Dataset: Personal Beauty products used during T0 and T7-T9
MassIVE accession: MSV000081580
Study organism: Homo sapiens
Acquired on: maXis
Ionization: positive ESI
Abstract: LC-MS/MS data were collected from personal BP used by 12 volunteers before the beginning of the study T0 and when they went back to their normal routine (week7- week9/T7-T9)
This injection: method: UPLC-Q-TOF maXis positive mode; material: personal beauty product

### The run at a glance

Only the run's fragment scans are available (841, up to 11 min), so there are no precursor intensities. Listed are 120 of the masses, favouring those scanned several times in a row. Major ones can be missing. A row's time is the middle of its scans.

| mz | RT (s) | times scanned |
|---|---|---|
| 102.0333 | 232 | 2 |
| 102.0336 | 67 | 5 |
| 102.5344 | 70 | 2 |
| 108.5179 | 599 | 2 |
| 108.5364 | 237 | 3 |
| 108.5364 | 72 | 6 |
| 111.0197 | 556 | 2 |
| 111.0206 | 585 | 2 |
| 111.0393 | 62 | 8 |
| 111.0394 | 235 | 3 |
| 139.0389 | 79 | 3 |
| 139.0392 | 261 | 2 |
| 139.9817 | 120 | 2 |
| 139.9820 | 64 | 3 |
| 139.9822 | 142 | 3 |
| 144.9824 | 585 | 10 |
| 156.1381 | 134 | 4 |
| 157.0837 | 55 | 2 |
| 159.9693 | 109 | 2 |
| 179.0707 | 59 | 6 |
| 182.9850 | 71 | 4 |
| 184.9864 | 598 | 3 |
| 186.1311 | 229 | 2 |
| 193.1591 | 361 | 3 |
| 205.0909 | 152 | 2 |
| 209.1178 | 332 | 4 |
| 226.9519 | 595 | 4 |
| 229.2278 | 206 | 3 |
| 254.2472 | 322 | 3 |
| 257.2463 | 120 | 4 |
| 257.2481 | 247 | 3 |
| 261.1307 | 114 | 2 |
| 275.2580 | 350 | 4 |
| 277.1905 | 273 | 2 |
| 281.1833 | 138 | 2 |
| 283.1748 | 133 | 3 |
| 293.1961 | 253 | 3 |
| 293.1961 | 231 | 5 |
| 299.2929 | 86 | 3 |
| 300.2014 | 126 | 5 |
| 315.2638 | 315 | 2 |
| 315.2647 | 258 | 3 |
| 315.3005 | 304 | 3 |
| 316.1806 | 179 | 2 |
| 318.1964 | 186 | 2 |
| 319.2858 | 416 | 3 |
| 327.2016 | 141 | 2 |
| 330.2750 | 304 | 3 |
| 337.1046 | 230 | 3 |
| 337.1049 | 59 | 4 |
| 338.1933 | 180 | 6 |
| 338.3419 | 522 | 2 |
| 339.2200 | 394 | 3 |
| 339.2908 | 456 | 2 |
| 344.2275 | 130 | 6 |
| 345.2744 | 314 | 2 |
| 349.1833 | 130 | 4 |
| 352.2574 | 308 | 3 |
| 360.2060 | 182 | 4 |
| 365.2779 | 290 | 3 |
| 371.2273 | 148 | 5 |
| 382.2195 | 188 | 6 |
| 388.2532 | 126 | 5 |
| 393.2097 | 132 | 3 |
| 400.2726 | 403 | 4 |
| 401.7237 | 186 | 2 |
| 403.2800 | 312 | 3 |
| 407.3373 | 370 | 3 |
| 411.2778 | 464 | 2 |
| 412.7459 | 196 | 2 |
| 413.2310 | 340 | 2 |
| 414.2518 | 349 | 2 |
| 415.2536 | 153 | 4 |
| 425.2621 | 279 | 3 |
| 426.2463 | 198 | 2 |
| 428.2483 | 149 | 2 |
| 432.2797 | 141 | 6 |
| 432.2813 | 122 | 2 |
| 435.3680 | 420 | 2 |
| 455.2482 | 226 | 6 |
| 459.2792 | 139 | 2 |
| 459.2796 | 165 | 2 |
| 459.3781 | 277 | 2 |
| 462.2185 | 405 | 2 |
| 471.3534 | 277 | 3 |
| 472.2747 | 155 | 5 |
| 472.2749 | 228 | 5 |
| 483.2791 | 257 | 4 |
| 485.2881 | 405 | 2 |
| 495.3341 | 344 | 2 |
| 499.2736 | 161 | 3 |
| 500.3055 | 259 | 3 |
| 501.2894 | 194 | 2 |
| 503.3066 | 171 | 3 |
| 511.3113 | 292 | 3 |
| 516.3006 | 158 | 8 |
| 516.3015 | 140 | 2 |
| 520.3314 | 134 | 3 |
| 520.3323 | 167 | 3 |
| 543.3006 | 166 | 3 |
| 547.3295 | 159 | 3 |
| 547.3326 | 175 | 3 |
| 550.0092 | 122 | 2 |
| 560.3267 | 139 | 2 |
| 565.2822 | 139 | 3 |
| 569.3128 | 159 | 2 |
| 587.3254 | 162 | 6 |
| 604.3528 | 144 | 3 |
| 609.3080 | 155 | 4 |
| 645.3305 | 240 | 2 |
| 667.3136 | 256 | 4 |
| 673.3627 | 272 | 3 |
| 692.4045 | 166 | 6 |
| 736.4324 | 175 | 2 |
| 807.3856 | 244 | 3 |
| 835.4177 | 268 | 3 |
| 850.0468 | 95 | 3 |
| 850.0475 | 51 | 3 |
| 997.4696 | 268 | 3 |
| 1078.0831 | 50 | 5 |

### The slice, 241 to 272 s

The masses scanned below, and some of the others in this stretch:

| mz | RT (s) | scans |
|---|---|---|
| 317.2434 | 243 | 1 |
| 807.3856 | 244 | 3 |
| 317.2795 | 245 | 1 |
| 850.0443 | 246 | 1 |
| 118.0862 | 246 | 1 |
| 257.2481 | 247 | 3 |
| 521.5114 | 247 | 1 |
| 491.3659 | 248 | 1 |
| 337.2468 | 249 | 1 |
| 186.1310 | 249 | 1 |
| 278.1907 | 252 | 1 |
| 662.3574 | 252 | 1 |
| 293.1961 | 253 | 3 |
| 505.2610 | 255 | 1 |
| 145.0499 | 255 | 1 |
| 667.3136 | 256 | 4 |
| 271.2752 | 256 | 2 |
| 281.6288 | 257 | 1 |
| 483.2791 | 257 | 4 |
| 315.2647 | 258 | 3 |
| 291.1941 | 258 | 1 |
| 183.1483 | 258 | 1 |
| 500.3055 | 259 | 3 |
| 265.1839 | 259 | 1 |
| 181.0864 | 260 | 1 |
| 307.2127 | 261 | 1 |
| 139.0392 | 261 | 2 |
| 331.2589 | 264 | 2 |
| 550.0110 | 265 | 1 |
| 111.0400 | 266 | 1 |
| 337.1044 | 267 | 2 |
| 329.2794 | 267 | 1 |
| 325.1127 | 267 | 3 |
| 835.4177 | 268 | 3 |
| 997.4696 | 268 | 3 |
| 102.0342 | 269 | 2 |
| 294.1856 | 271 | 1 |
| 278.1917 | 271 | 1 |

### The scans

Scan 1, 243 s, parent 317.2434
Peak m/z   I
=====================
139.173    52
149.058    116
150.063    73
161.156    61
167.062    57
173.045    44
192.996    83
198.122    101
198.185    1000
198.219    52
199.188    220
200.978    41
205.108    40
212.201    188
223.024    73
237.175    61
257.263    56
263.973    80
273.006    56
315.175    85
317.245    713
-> Likely 2-[2-(decanoylamino)ethyl-(2-hydroxyethyl)amino]acetic acid, CCCCCCCCCC(=O)NCCN(CCO)CC(=O)O (C16H32N2O4, [M+H]+). This scan alone may not settle the call.
Peak formulas, by exact mass: m/z 317.245 precursor | m/z 212.201 C13H26NO+ (loss of C3H7NO3) | m/z 198.185 C12H24NO+ (loss of C4H9NO3)
Candidates for C16H32N2O4 [M+H]+, with the chance of each: 0.72 2-[2-(decanoylamino)ethyl-(2-hydroxyethyl)amino]acetic acid, CCCCCCCCCC(=O)NCCN(CCO)CC(=O)O | 0.28 none of these

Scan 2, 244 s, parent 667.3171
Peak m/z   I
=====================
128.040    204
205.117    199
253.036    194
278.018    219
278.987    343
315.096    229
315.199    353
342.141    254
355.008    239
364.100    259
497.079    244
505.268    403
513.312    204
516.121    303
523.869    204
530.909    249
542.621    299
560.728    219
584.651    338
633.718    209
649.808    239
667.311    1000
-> Best ion formula, uncertain: C28H52NaO16+. Another ion of the same compound would help confirm this. Some main peaks are unassigned, so the spectrum may be mixed.

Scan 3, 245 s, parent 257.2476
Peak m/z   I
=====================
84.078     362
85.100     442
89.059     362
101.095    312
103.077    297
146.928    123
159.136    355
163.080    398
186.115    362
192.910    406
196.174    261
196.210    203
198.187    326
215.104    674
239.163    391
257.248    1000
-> C16H33O2+; most likely C16H32O2 as [M+H]+. No structure assigned. Some main peaks are unassigned, so the spectrum may be mixed.

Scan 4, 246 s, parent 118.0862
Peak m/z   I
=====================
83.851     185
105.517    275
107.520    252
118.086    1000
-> Best ion formula, uncertain: C5H12NO2+. This scan alone may not settle the call.

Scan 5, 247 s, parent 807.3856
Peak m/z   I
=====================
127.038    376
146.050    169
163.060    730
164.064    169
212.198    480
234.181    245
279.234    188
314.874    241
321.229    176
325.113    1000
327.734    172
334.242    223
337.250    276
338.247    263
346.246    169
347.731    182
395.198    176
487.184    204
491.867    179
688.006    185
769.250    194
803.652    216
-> Best ion formula, uncertain: C34H63O21+.

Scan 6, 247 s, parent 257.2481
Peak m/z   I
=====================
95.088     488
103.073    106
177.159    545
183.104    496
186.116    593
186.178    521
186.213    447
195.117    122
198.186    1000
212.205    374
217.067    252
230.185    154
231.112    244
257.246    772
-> Best ion formula, uncertain: C16H33O2+. This scan alone may not settle the call. Some main peaks are unassigned, so the spectrum may be mixed.

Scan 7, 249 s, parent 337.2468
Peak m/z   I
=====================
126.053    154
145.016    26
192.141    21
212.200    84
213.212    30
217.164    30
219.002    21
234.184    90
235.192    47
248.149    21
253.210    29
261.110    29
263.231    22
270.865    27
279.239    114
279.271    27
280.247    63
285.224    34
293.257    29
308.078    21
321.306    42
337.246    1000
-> Tentatively 2-[3-(decanoylamino)propyl-dimethylazaniumyl]acetate, CCCCCCCCCC(=O)NCCC[N+](C)(C)CC(=O)[O-] (C17H34N2O3, [M+Na]+). This scan alone may not settle the call.
Peak formulas, by exact mass: m/z 337.246 precursor | m/z 293.257 C16H34N2NaO+ (loss of CO2) | m/z 279.239 C15H32N2NaO+ (loss of C2H2O2) | m/z 263.231 C13H31N2O3+ (loss of C4H3Na) | m/z 212.200 C13H26NO+ (loss of C4H8NNaO2) | m/z 126.053 C4H9NNaO2+
Candidates for C17H34N2O3 [M+Na]+, with the chance of each: 0.67 2-[3-(decanoylamino)propyl-dimethylazaniumyl]acetate, CCCCCCCCCC(=O)NCCC[N+](C)(C)CC(=O)[O-] | 0.33 none of these

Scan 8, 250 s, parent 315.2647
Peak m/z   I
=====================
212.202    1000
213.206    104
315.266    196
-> Tentatively 2-[3-(decanoylamino)propyl-dimethylazaniumyl]acetate, CCCCCCCCCC(=O)NCCC[N+](C)(C)CC(=O)[O-] (C17H34N2O3, [M+H]+).
Peak formulas, by exact mass: m/z 315.266 precursor | m/z 212.202 C13H26NO+ (loss of C4H9NO2)
Candidates for C17H34N2O3 [M+H]+, with the chance of each: 0.54 2-[3-(decanoylamino)propyl-dimethylazaniumyl]acetate, CCCCCCCCCC(=O)NCCC[N+](C)(C)CC(=O)[O-] | 0.46 none of these

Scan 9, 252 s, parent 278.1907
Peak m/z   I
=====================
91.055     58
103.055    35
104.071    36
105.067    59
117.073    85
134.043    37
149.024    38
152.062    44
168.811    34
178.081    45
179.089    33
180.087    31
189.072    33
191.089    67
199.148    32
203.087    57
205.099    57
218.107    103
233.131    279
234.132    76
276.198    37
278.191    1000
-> Composition C20H24N+; not identified further.

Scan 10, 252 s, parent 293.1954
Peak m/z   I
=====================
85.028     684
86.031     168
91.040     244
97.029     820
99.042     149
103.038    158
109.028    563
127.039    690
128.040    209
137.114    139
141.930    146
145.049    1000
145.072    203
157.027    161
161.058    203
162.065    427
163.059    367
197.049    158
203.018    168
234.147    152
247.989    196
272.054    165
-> Tentatively Octyl beta-D-glucopyranoside, CCCCCCCCOC1OC(CO)C(O)C(O)C1O or a related isomer (C14H28O6, [M+H]+).
Peak formulas, by exact mass: m/z 163.059 C6H11O5+ (loss of C8H18O) | m/z 145.049 C6H9O4+ | m/z 127.039 C6H7O3+ | m/z 109.028 C6H5O2+ | m/z 103.038 C4H7O3+ (loss of C10H22O3) | m/z 97.029 C5H5O2+ | m/z 91.040 C3H7O3+ | m/z 85.028 C4H5O2+

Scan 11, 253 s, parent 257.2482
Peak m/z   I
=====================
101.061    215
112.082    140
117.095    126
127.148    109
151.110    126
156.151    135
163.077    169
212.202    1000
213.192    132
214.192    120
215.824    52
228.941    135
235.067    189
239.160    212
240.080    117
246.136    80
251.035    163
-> Fragments with one fitting formula: 127.148 C9H19+, 101.061 C5H9O2+. No formula scored well. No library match.

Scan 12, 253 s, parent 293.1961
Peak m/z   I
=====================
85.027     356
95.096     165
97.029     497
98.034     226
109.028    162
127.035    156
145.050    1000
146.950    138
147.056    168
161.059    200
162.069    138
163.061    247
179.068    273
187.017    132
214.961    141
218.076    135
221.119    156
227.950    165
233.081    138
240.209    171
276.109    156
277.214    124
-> C14H29O6+; most likely C14H28O6 as [M+H]+. No structure assigned. Some main peaks are unassigned, so the spectrum may be mixed.

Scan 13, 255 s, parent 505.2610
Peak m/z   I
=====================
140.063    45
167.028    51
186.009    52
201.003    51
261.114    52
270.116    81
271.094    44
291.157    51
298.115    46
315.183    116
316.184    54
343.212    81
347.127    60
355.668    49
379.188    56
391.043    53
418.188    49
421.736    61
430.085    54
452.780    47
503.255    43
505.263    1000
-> Best ion formula, uncertain: C22H42NaO11+. Another ion of the same compound would help confirm this.

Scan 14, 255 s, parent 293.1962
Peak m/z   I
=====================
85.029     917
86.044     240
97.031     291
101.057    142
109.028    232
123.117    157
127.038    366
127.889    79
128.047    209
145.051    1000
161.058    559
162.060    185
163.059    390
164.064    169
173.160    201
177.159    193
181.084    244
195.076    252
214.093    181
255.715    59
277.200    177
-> C14H29O6+; most likely C14H28O6 as [M+H]+. No structure assigned.
Peak formulas, by exact mass: m/z 163.059 C6H11O5+ (loss of C8H18O) | m/z 145.051 C6H9O4+ | m/z 127.038 C6H7O3+ | m/z 123.117 C9H15+ | m/z 109.028 C6H5O2+ | m/z 85.029 C4H5O2+
Candidates for C14H28O6 [M+H]+, with the chance of each: 0.06 CCCCCC(CC)OC1OC(CO)C(O)C(O)C1O | 0.04 5-heptoxy-6-(hydroxymethyl)-2-methoxyoxane-3,4-diol, CCCCCCCOC1C(CO)OC(OC)C(O)C1O | 0.90 none of these

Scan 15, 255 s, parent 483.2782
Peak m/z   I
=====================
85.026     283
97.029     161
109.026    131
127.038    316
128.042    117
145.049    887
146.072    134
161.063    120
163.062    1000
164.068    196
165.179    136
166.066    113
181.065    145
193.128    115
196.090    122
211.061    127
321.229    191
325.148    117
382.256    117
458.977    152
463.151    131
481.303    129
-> Best ion formula, uncertain: C22H43O11+. This scan alone may not settle the call. Some main peaks are unassigned, so the spectrum may be mixed.

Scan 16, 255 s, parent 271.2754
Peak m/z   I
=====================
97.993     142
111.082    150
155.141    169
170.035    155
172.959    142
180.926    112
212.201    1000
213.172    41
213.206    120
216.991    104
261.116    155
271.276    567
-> Precursor loses C3H9N to 212.201. Tentative formulas, best first: C16H35N2O+ 0.09. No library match.

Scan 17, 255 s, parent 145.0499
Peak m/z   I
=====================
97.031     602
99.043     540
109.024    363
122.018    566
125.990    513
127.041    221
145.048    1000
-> Best ion formula, uncertain: C6H9O4+. Some main peaks are unassigned, so the spectrum may be mixed.

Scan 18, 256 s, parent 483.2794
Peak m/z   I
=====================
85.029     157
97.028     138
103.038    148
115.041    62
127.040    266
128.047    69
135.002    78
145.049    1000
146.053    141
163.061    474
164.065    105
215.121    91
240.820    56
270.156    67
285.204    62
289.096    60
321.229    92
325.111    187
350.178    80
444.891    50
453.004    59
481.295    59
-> C22H43O11+; most likely C22H42O11 as [M+H]+. No structure assigned. This scan alone may not settle the call.
Peak formulas, by exact mass: m/z 325.111 C12H21O10+ (loss of C10H22O) | m/z 321.229 C16H33O6+ (loss of C6H10O5) | m/z 285.204 C16H29O4+ (loss of C6H14O7) | m/z 163.061 C6H11O5+ | m/z 145.049 C6H9O4+ | m/z 103.038 C4H7O3+ | m/z 97.028 C5H5O2+ | m/z 85.029 C4H5O2+

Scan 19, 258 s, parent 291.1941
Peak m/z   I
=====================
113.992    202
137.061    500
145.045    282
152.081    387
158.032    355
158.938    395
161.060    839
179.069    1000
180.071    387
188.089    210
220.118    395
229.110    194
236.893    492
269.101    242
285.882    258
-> Tentatively Octinoxate, CCCCC(CC)COC(=O)C=Cc1ccc(OC)cc1 or a related isomer (C18H26O3, [M+H]+). Some main peaks are unassigned, so the spectrum may be mixed.

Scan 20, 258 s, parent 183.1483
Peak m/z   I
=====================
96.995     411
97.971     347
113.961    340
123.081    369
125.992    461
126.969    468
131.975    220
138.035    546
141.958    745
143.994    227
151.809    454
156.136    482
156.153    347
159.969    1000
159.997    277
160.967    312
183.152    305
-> Best ion formula, uncertain: C10H19N2O+. This spectrum alone may not be enough to confirm it. Some main peaks are unassigned, so the spectrum may be mixed.

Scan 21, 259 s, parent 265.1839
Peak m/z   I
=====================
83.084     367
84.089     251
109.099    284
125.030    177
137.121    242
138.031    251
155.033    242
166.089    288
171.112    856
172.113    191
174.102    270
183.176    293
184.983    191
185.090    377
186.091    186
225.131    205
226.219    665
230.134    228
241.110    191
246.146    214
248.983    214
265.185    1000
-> No formula scored well. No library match.

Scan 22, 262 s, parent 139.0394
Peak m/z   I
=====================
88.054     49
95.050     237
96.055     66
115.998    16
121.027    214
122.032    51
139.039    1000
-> Composition C7H7O3+; not identified further. Possibly formed in the source.
Peak formulas, by exact mass: m/z 139.039 precursor | m/z 121.027 C7H5O2+ (loss of H2O) | m/z 95.050 C6H7O+ (loss of CO2)

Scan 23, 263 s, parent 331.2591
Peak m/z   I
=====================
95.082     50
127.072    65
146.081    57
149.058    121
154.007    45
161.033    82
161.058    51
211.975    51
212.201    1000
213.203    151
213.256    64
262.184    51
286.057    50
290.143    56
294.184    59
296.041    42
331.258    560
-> Fragments with one fitting formula: 146.081 C6H12NO3+. Tentative formulas, best first: C17H35N2O4+ 0.20. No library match.

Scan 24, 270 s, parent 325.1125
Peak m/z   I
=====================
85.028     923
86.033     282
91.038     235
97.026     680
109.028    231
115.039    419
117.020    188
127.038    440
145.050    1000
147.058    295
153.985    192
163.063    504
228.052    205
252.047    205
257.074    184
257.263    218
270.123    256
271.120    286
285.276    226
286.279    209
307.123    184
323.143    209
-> Composition C12H21O10+; not identified further. Some main peaks are unassigned, so the spectrum may be mixed.

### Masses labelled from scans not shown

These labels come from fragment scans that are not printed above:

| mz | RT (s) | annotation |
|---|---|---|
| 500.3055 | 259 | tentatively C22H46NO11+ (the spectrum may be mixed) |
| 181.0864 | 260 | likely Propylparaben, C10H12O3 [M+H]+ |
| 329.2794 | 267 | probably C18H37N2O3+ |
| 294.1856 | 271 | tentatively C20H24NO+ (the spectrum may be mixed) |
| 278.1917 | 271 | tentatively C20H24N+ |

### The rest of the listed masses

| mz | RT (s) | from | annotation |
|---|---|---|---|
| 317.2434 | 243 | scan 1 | likely 2-[2-(decanoylamino)ethyl-(2-hydroxyethyl)amino]acetic acid, C16H32N2O4 [M+H]+, usually a lab contaminant |
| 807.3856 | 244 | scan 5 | tentatively C34H63O21+ |
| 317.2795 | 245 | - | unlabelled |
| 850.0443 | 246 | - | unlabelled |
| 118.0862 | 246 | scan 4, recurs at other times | tentatively C5H12NO2+ (perhaps background, or a peak's tail) |
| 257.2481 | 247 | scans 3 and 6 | probably C16H32O2 [M+H]+ (the spectrum may be mixed) |
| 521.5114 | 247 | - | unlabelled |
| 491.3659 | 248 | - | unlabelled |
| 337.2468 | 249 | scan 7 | tentatively 2-[3-(decanoylamino)propyl-dimethylazaniumyl]acetate, C17H34N2O3 [M+Na]+, usually a lab contaminant |
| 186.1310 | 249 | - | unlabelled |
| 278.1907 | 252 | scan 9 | probably C20H24N+ |
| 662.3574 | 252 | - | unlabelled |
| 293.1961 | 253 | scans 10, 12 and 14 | tentatively Octyl beta-D-glucopyranoside or an isomer, C14H28O6 [M+H]+, usually a lab contaminant |
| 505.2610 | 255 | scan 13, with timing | probably [M+Na]+ of the molecule that gives 483.2791 (C22H42O11) |
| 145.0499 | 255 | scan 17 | tentatively C6H9O4+ (the spectrum may be mixed) |
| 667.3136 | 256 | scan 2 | tentatively C28H52NaO16+ (the spectrum may be mixed) |
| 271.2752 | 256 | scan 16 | unlabelled |
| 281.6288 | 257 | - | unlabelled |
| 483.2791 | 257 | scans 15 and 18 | probably C22H42O11 [M+H]+ |
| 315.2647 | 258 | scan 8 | tentatively 2-[3-(decanoylamino)propyl-dimethylazaniumyl]acetate, C17H34N2O3 [M+H]+, usually a lab contaminant |
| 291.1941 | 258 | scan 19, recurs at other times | tentatively Octinoxate or an isomer, C18H26O3 [M+H]+ (the spectrum may be mixed), usually a lab contaminant (perhaps background, or a peak's tail) |
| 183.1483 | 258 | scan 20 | tentatively C10H19N2O+ (the spectrum may be mixed) |
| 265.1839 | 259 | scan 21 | unlabelled |
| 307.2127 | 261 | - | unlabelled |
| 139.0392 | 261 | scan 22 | C7H7O3+ |
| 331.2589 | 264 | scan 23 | unlabelled |
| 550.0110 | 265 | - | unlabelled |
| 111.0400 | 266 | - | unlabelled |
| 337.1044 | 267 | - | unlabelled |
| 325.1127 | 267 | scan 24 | probably C12H21O10+ (the spectrum may be mixed) |
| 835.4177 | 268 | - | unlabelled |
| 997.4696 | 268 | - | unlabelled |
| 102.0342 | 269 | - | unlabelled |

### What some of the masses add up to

- At 257 s, 2 masses probably come from one molecule, C22H42O11: 483.2791 [M+H]+ and 505.2610 [M+Na]+.